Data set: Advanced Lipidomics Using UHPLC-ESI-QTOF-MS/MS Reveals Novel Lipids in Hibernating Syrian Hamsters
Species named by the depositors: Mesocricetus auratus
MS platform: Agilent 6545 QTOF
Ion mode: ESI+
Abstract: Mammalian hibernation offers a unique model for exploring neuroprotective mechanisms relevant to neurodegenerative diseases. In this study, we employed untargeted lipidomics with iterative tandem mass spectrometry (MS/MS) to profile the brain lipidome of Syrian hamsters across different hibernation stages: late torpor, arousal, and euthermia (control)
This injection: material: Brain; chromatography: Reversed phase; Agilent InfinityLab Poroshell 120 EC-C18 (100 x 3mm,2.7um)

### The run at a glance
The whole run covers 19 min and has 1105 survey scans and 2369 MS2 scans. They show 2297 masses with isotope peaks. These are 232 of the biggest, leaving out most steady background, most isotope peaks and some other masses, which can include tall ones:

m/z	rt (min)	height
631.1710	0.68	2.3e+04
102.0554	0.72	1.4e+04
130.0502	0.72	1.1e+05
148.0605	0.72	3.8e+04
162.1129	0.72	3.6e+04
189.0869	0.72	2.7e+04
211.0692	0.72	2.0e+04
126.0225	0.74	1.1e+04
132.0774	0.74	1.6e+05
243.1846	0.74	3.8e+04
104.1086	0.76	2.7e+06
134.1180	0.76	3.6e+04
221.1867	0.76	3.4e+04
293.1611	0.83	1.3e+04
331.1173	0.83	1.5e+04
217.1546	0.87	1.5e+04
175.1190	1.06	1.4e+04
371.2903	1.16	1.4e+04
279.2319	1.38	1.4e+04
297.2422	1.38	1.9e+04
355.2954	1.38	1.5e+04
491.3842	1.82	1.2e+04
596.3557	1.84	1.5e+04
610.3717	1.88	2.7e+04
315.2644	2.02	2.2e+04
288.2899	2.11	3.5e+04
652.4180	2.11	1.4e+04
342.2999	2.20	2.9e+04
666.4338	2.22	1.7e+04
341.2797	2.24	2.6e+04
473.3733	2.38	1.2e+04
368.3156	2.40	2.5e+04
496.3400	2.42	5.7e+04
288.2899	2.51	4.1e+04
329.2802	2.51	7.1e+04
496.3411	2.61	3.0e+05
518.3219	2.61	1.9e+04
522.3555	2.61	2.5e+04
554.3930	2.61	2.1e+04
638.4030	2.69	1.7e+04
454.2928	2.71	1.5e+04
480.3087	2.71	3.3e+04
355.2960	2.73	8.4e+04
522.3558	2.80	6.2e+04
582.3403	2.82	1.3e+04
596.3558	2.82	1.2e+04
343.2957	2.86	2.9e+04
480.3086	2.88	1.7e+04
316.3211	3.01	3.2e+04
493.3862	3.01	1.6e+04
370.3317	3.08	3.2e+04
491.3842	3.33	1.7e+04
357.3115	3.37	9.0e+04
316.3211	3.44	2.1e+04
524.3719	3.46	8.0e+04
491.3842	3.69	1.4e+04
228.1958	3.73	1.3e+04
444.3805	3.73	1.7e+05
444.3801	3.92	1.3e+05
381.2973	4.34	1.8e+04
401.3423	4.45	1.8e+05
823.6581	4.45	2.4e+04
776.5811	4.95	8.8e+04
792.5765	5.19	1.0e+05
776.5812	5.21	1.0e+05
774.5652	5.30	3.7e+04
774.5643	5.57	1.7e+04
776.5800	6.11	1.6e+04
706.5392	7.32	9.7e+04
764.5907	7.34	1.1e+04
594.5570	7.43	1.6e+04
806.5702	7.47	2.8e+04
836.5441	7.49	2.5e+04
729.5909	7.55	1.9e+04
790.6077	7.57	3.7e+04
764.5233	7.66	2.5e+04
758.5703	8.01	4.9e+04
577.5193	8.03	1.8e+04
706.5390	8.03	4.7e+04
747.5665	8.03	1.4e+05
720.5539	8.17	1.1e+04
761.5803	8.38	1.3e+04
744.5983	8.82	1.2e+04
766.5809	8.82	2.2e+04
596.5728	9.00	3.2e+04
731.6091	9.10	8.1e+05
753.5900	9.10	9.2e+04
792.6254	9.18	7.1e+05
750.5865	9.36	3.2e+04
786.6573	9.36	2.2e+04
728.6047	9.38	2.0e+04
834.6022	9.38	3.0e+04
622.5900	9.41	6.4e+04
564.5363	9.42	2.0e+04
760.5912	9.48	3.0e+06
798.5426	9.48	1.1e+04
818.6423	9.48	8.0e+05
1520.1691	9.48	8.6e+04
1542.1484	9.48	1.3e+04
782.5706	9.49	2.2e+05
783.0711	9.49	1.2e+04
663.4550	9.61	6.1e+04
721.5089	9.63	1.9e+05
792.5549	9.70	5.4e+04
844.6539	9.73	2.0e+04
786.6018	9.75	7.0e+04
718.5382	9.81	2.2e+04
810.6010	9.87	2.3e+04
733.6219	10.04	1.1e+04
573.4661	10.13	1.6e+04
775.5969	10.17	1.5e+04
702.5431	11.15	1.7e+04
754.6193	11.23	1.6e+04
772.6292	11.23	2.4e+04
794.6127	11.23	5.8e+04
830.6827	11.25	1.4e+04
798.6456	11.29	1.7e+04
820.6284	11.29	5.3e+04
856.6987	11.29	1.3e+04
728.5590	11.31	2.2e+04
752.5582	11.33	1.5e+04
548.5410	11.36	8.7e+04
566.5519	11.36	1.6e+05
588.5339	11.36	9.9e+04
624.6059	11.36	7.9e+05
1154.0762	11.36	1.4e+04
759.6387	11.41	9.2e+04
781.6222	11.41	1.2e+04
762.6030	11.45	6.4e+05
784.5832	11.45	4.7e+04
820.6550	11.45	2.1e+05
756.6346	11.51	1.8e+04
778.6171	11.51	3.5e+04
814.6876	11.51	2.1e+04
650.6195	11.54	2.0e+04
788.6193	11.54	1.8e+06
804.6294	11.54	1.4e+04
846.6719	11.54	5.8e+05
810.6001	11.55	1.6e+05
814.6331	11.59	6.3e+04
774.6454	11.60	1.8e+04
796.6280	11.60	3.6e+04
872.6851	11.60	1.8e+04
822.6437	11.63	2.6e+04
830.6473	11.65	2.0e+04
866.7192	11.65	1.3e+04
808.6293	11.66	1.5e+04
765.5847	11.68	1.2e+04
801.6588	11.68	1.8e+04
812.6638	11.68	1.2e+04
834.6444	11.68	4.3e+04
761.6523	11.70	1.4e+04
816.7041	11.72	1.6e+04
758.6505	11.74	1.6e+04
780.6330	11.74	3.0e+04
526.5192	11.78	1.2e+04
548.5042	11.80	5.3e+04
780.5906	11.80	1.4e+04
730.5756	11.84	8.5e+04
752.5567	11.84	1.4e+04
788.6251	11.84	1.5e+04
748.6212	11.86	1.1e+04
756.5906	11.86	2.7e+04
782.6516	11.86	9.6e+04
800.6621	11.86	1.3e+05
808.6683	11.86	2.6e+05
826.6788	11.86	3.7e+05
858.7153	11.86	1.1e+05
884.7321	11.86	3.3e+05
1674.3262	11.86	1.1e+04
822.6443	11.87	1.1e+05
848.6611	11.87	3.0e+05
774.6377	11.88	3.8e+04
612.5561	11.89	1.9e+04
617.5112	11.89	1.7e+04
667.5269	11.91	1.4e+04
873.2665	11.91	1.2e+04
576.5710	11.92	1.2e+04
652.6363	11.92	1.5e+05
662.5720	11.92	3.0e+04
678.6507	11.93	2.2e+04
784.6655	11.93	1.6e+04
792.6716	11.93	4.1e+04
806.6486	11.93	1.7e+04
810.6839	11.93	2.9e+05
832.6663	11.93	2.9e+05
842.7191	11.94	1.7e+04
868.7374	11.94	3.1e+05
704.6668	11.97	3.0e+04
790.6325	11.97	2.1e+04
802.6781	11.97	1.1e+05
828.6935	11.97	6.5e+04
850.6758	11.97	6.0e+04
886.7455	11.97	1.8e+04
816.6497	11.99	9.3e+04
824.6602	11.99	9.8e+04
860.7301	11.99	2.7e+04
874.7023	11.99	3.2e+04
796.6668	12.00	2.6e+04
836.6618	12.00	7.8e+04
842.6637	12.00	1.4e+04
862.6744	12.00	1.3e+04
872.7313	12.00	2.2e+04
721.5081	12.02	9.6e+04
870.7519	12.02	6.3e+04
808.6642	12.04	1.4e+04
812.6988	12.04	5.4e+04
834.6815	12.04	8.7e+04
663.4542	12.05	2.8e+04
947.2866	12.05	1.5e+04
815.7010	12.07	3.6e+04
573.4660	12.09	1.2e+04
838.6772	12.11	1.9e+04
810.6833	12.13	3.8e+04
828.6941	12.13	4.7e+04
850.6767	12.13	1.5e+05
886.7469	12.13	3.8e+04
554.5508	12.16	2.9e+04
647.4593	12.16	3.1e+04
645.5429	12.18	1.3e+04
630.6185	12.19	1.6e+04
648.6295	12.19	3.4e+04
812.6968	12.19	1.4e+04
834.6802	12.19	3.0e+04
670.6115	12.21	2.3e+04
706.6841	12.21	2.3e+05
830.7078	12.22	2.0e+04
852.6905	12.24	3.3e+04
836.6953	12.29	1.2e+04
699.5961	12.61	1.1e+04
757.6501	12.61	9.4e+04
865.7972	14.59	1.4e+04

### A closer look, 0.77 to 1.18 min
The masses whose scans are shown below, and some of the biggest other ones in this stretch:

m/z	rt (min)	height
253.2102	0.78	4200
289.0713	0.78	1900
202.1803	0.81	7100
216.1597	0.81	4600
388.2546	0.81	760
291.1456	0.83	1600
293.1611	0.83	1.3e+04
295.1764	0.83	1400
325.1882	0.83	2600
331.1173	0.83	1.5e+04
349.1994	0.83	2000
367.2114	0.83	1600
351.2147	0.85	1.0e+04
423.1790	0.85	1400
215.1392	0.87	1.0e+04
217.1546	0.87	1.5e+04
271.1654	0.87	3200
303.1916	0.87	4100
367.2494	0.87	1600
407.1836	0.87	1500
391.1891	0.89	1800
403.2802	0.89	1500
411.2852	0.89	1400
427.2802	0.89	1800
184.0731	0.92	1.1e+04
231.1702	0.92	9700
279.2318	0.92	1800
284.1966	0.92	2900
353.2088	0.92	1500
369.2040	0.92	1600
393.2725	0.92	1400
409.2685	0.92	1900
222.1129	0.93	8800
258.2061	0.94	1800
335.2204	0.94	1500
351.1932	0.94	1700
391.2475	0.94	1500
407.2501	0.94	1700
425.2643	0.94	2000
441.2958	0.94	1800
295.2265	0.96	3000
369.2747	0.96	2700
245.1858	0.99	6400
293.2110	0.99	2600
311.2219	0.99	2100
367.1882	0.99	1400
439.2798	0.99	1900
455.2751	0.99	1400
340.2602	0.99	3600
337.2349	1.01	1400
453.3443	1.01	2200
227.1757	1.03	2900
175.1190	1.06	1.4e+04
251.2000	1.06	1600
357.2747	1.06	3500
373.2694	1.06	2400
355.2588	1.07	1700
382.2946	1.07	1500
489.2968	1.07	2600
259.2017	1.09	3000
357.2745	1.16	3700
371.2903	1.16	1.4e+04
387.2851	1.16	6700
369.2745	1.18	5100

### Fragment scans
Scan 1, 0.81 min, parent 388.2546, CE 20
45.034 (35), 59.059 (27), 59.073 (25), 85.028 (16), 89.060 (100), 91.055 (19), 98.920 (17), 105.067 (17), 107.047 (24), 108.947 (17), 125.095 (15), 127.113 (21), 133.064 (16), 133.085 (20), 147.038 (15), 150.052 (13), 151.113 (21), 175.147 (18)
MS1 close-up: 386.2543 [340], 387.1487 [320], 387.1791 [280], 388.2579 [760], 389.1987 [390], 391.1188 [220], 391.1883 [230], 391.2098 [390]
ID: Tentative composition C16H38NO9+.
Peak assignments:
  133.085 = C6H13O3+
  133.064 = C9H9O+
  125.095 = C8H13O+
  89.060 = C4H9O2+
  85.028 = C4H5O2+
  45.034 = C2H5O+

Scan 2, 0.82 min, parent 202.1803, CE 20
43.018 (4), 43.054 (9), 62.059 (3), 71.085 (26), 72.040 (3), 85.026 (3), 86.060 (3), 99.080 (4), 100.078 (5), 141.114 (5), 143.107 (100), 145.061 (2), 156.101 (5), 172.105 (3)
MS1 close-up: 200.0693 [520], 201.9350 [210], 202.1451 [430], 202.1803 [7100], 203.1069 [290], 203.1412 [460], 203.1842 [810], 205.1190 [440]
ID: C11H24NO2+; most likely C11H24NO2 as [M]+. No structure assigned.
Peak assignments:
  143.107 = C8H15O2+
  71.085 = C5H11+
  43.054 = C3H7+
Ranked candidates for C11H24NO2 [M]+:
  2-(2,3-dimethylbutanoyloxy)ethyl-trimethylazanium, CC(C)C(C)C(=O)OCC[N+](C)(C)C: 0.12
  Hexanoylcholine, CCCCCC(=O)OCC[N+](C)(C)C: 0.08
  CCC(C)CC(=O)OCC[N+](C)(C)C (in silico): 0.05
  none of these: 0.75

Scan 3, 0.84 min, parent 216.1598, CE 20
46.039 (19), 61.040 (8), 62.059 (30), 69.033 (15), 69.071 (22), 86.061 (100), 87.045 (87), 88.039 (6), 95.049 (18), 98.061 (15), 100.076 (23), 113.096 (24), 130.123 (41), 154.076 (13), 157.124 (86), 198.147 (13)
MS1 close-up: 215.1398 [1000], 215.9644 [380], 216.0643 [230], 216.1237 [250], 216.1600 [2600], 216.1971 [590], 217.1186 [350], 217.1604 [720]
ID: C11H22NO3+; most likely C11H21NO3 as [M+H]+. No structure assigned.
Peak assignments:
  130.123 = C7H16NO+
  113.096 = C7H13O+
  100.076 = C5H10NO+
  95.049 = C6H7O+
  88.039 = C3H6NO2+
  87.045 = C4H7O2+
  86.061 = C4H8NO+
  69.071 = C5H9+
  69.033 = C4H5O+

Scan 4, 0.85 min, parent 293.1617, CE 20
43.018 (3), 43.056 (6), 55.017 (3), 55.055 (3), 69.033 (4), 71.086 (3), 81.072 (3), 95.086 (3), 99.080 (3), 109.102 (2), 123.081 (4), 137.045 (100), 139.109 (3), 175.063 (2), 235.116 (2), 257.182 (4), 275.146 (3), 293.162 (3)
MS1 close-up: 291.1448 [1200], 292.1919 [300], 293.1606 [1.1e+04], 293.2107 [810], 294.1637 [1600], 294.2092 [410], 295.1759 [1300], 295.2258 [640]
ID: Tentative composition C14H21N4O3+. The call may need more than this one scan.
Peak assignments:
  293.162 = C14H21N4O3+ precursor
  137.045 = C5H5N4O+

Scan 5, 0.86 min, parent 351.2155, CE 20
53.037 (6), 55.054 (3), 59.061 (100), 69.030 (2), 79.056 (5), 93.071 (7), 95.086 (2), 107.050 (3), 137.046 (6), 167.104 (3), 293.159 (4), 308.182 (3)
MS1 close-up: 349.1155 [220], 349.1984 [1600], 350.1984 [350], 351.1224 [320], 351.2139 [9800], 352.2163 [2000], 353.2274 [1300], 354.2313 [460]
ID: Low-mass fragments fit 137.046 C5H5N4O+, 59.061 C2H7N2+.

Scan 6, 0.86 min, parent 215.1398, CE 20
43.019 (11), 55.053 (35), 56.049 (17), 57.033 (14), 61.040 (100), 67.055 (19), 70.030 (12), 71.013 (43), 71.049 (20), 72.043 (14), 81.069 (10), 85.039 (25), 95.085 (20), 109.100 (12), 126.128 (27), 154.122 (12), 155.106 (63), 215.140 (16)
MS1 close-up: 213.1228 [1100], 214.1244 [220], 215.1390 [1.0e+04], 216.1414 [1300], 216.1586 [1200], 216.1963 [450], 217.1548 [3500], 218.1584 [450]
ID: [M+H]+ of C10H18N2O3; best candidate, uncertain: Dethiobiotin, CC1NC(=O)NC1CCCCCC(=O)O.
Peak assignments:
  215.140 = C10H19N2O3+ precursor
  155.106 = C9H15O2+
  154.122 = C9H16NO+
  126.128 = C8H16N+
  109.100 = C8H13+
  95.085 = C7H11+
  85.039 = C3H5N2O+
  81.069 = C6H9+
  71.049 = C4H7O+
  71.013 = C3H3O2+
  57.033 = C3H5O+
  56.049 = C3H6N+
Ranked candidates for C10H18N2O3 [M+H]+:
  Dethiobiotin, CC1NC(=O)NC1CCCCCC(=O)O: 0.56
  none of these: 0.44

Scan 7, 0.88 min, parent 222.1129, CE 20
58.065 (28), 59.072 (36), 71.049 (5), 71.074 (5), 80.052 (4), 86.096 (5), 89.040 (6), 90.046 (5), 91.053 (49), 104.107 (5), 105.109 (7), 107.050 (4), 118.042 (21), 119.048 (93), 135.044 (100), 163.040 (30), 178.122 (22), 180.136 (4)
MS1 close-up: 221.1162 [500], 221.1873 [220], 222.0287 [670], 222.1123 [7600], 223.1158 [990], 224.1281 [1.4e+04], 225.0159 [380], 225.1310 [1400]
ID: Ion formula C12H16NO3+; adduct and structure open.
Peak assignments:
  178.122 = C11H16NO+
  163.040 = C9H7O3+
  135.044 = C8H7O2+
  119.048 = C8H7O+
  107.050 = C7H7O+
  86.096 = C5H12N+
  71.049 = C4H7O+
  58.065 = C3H8N+

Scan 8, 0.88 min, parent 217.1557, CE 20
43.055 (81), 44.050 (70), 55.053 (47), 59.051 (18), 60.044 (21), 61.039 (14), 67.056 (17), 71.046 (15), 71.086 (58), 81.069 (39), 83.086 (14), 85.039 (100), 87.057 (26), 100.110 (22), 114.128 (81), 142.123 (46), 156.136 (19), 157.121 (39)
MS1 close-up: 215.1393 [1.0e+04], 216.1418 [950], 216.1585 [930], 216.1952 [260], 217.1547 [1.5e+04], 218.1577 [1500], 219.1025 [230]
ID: Tentative composition C10H21N2O3+.
Peak assignments:
  142.123 = C8H16NO+
  114.128 = C7H16N+
  85.039 = C3H5N2O+
  83.086 = C6H11+
  71.086 = C5H11+
  60.044 = C2H6NO+
  55.053 = C4H7+
  44.050 = C2H6N+
  43.055 = C3H7+

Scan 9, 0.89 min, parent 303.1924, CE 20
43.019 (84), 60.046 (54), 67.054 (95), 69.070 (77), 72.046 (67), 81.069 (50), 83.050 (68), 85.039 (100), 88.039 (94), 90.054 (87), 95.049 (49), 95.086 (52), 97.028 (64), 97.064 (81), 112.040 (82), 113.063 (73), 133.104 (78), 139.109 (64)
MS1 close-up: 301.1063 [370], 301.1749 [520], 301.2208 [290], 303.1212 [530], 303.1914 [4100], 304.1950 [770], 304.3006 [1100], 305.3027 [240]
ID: Low-mass fragments fit 95.086 C7H11+, 95.049 C6H7O+, 90.054 C3H8NO2+, 88.039 C3H6NO2+, 83.050 C5H7O+, 69.070 C5H9+, 67.054 C5H7+.

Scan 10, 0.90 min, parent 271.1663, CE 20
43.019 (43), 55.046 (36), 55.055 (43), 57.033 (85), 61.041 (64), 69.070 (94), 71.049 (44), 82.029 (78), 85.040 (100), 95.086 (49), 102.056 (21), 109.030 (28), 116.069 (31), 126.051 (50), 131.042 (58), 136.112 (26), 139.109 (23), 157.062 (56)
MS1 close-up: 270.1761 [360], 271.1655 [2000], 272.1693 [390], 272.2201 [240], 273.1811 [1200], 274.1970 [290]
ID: Low-mass fragments fit 136.112 C9H14N+, 95.086 C7H11+, 85.040 C3H5N2O+, 71.049 C4H7O+, 69.070 C5H9+, 57.033 C3H5O+. Tentative formulas, best first: C13H23N2O4+, score 0.24.

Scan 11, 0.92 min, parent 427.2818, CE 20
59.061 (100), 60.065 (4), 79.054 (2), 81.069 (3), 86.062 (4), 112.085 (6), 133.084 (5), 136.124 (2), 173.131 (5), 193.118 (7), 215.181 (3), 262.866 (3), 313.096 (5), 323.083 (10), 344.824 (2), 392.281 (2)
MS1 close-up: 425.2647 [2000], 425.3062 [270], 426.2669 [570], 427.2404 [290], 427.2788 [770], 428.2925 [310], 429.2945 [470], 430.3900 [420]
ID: Low-mass fragments fit 59.061 C2H7N2+. Tentative formulas, best first: C22H39N2O6+, score 0.14.

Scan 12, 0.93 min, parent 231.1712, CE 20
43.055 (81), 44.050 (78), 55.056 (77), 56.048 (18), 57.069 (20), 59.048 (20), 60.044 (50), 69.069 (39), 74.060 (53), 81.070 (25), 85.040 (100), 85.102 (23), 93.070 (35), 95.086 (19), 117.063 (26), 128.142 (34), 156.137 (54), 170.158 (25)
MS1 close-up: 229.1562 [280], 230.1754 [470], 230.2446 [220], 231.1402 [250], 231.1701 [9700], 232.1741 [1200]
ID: Tentative composition C11H23N2O3+.
Peak assignments:
  95.086 = C7H11+
  93.070 = C7H9+
  85.040 = C3H5N2O+
  81.070 = C6H9+
  74.060 = C3H8NO+
  60.044 = C2H6NO+
  59.048 = C3H7O+
  57.069 = C4H9+
  44.050 = C2H6N+

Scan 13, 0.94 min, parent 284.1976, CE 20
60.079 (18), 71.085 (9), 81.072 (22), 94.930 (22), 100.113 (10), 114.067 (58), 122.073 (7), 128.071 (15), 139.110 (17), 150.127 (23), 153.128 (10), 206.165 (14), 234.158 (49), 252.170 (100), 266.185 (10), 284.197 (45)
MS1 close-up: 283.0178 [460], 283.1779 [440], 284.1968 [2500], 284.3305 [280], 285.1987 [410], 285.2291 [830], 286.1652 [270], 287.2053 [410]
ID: Neutral losses: CH4O to 252.170. Low-mass fragments fit 153.128 C10H17O+.

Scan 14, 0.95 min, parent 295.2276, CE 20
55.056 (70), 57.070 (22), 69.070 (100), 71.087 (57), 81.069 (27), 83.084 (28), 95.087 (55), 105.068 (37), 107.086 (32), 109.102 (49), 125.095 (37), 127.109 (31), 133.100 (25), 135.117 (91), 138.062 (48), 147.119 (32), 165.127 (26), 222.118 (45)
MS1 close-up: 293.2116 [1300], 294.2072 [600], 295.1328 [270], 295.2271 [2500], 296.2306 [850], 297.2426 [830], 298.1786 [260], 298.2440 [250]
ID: Ion formula C18H31O3+; adduct and structure open.

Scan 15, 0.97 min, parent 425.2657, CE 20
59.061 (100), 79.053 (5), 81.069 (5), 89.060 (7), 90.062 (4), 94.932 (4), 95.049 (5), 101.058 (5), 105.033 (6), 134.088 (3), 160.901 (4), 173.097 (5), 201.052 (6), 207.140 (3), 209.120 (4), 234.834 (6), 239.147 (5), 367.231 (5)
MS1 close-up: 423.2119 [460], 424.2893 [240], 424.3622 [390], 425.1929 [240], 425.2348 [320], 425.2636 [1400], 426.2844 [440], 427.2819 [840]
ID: Low-mass fragments fit 95.049 C6H7O+, 89.060 C4H9O2+.

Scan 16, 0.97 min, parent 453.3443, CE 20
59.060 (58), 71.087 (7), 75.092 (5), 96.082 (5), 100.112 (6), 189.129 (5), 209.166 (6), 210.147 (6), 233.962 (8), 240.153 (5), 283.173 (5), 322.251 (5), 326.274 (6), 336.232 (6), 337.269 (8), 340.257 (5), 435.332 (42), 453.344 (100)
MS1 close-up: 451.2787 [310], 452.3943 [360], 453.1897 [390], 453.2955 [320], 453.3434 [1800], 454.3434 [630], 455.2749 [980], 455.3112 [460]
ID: Neutral losses: H2O to 435.332. Low-mass fragments fit 100.112 C6H14N+, 59.060 C2H7N2+. Tentative formulas, best first: C24H45N4O4+, score 0.32.

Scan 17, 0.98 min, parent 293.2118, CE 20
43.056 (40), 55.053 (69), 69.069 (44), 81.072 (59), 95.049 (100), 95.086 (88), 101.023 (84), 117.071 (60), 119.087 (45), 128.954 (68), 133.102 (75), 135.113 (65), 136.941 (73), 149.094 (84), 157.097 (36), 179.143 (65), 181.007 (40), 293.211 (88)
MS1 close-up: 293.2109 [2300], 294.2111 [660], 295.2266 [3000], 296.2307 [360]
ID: Tentative composition C18H29O3+.

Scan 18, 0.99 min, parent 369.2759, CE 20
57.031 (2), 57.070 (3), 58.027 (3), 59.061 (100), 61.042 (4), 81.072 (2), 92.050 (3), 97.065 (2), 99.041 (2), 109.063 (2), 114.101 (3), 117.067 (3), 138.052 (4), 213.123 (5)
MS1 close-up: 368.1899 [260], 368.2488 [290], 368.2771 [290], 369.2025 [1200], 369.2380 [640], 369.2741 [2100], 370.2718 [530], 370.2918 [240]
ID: Tentative composition C20H37N2O4+.
Peak assignments:
  213.123 = C10H17N2O3+
  59.061 = C2H7N2+

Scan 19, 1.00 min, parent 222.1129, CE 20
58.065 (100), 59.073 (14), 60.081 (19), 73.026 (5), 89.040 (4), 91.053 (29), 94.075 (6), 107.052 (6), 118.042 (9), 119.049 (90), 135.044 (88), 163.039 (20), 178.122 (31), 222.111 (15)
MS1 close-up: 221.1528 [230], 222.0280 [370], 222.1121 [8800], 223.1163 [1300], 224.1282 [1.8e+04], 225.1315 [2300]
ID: Ion formula C12H16NO3+; adduct and structure open.
Peak assignments:
  222.111 = C12H16NO3+ precursor
  178.122 = C11H16NO+
  163.039 = C9H7O3+
  135.044 = C8H7O2+
  119.049 = C8H7O+
  60.081 = C3H10N+
  58.065 = C3H8N+

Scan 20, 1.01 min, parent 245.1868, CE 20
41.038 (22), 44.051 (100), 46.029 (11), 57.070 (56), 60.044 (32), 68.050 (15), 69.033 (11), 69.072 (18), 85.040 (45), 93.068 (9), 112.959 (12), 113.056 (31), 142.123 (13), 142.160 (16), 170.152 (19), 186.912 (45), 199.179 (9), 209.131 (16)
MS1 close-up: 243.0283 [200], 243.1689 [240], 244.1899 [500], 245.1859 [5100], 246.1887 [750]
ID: Tentative composition C12H25N2O3+. Another ion of the same compound would help confirm this. Much of the strong signal is not assigned to this ion.

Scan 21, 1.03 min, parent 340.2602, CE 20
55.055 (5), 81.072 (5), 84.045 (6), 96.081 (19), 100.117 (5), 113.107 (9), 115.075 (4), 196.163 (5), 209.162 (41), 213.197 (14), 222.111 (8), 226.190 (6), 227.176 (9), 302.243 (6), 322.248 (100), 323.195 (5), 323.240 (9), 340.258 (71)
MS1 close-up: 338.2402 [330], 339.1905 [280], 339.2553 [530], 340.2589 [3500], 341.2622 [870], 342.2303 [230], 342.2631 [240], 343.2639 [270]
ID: Tentative composition C18H34N3O3+. The call may need more than this one scan.
Peak assignments:
  340.258 = C18H34N3O3+ precursor
  322.248 = C18H32N3O2+
  302.243 = C15H32N3O3+
  227.176 = C12H23N2O2+
  113.107 = C6H13N2+
  96.081 = C6H10N+
Ranked candidates for C18H33N3O3 [M+H]+:
  O=C1CCCCCNC(=O)CCCCCNC(=O)CCCCCN1: 0.38
  none of these: 0.62

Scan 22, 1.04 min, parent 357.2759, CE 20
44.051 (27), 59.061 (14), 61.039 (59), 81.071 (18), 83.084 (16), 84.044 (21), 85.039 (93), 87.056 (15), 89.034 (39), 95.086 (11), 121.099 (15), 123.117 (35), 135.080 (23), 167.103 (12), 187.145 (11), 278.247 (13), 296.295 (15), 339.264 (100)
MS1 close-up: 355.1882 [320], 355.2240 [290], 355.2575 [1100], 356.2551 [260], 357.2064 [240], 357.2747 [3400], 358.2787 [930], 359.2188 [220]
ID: Tentative composition C19H37N2O4+.
Peak assignments:
  339.264 = C19H35N2O3+
  278.247 = C18H32NO+
  187.145 = C9H19N2O2+
  167.103 = C5H15N2O4+
  135.080 = C9H11O+
  123.117 = C9H15+
  95.086 = C7H11+
  89.034 = C2H5N2O2+
  87.056 = C3H7N2O+
  85.039 = C3H5N2O+
  84.044 = C4H6NO+
  81.071 = C6H9+
  59.061 = C2H7N2+

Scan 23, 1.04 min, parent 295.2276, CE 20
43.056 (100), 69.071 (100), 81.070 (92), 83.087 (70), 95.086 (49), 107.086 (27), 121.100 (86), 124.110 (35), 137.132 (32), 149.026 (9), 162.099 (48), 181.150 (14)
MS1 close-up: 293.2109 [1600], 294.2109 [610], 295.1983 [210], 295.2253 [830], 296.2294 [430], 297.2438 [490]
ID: Low-mass fragments fit 107.086 C8H11+, 95.086 C7H11+, 81.070 C6H9+.

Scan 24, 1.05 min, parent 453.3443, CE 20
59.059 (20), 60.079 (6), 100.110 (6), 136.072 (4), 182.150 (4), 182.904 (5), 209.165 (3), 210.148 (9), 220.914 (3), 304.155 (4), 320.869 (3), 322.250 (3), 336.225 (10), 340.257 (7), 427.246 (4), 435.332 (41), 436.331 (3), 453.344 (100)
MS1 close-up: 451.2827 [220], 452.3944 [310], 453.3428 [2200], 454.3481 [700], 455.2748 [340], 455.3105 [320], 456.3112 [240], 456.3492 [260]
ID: Tentative composition C24H45N4O4+.

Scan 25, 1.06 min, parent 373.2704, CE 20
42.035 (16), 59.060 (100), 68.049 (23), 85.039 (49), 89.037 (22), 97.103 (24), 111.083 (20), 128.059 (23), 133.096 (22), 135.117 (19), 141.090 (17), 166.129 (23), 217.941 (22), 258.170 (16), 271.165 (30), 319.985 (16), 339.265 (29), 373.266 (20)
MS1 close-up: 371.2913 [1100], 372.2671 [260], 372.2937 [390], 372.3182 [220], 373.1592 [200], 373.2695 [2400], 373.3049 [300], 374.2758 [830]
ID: Low-mass fragments fit 135.117 C10H15+, 59.060 C2H7N2+.

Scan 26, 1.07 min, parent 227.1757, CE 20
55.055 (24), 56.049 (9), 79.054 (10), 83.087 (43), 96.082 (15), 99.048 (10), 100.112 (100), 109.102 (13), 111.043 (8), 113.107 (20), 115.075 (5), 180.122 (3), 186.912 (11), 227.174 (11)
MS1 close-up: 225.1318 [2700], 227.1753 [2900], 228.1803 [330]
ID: Tentative composition C12H23N2O2+. The call may need more than this one scan.
Peak assignments:
  227.174 = C12H23N2O2+ precursor
  115.075 = C6H11O2+
  113.107 = C6H13N2+
  100.112 = C6H14N+
  79.054 = C6H7+
  56.049 = C3H6N+
  55.055 = C4H7+

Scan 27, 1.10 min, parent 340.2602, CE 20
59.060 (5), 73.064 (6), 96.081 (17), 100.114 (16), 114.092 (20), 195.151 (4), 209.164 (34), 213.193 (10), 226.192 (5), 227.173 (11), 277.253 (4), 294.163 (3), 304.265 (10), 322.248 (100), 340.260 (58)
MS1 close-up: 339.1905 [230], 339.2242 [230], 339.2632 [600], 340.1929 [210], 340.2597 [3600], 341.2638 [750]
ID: C18H34N3O3+; most likely C18H33N3O3 as [M+H]+. No structure assigned.
Peak assignments:
  340.260 = C18H34N3O3+ precursor
  322.248 = C18H32N3O2+
  209.164 = C12H21N2O+
  96.081 = C6H10N+
  73.064 = C4H9O+
  59.060 = C2H7N2+
Ranked candidates for C18H33N3O3 [M+H]+:
  O=C1CCCCCNC(=O)CCCCCNC(=O)CCCCCN1: 0.20
  O=C1CCCCCNC(=O)CCCCC(=O)NCCCCCCN1 (in silico): 0.15
  none of these: 0.65

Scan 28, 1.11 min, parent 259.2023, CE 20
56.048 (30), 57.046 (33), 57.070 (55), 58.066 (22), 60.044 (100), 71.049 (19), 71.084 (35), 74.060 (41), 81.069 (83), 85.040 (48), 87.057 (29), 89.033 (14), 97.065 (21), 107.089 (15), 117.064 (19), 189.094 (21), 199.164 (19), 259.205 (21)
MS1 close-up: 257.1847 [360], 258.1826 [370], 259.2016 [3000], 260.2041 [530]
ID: Tentative composition C13H27N2O3+.
Peak assignments:
  97.065 = C6H9O+
  85.040 = C3H5N2O+
  81.069 = C6H9+
  74.060 = C3H8NO+
  71.049 = C4H7O+
  60.044 = C2H6NO+
  57.070 = C4H9+
Ranked candidates:
  C9-HSL, CCCCCCCCC(=O)NC1CCOC1=O as [M+NH4]+: 0.08
  N-[(2S)-1-amino-3-hydroxy-1-oxopropan-2-yl]decanamide, CCCCCCCCCC(=O)NC(CO)C(N)=O as [M+H]+: 0.05
  none of these: 0.87

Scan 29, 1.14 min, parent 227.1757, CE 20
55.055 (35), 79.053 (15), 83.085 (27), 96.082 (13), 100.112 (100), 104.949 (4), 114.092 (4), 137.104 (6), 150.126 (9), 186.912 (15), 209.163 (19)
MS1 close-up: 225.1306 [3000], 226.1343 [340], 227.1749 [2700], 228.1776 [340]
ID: C12H23N2O2+; most likely C12H22N2O2 as [M+H]+. No structure assigned.
Peak assignments:
  100.112 = C6H14N+
  83.085 = C6H11+
  79.053 = C6H7+
  55.055 = C4H7+

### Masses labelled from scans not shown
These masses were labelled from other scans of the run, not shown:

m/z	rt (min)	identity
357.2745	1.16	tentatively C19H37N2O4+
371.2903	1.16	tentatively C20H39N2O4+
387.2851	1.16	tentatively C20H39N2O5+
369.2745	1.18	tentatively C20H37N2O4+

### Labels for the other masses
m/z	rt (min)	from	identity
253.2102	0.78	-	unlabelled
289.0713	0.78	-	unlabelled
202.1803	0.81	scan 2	probably C11H24NO2 [M]+
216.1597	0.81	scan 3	probably C11H21NO3 [M+H]+
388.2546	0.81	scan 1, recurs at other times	tentatively C16H38NO9+ (perhaps background, or a peak's tail)
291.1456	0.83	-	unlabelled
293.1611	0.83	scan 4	tentatively C14H21N4O3+
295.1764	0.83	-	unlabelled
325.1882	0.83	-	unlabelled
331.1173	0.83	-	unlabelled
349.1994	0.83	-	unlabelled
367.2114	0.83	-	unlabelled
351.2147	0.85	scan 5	unlabelled
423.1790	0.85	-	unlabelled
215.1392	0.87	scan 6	tentatively Dethiobiotin, C10H18N2O3 [M+H]+
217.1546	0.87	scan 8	tentatively C10H21N2O3+
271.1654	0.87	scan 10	unlabelled
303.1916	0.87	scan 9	unlabelled
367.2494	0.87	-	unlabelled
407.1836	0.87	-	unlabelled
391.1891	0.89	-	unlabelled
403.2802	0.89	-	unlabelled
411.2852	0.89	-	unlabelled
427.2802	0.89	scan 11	unlabelled
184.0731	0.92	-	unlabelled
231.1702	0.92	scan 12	tentatively C11H23N2O3+
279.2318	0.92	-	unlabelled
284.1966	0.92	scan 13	unlabelled
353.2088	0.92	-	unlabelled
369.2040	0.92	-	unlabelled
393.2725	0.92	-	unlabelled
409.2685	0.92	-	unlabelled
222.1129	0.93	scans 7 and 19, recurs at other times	C12H16NO3+ (perhaps background, or a peak's tail)
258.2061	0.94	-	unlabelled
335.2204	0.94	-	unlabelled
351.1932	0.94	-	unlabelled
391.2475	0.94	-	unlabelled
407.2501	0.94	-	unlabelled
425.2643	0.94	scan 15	unlabelled
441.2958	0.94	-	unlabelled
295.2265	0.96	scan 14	probably C18H31O3+
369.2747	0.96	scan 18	tentatively C20H37N2O4+
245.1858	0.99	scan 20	tentatively C12H25N2O3+ (the spectrum may be mixed)
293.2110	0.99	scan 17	tentatively C18H29O3+
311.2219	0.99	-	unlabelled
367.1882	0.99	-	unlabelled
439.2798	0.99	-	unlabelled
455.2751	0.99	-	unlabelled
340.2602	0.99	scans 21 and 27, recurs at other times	probably C18H33N3O3 [M+H]+ (perhaps background, or a peak's tail)
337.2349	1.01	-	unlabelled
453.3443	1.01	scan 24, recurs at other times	tentatively C24H45N4O4+ (perhaps background, or a peak's tail)
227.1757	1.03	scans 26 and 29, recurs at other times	probably C12H22N2O2 [M+H]+ (perhaps background, or a peak's tail)
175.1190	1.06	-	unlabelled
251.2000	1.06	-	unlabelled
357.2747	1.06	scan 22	tentatively C19H37N2O4+
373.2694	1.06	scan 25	unlabelled
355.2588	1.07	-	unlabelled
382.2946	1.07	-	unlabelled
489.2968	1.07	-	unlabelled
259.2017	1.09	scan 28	tentatively C13H27N2O3+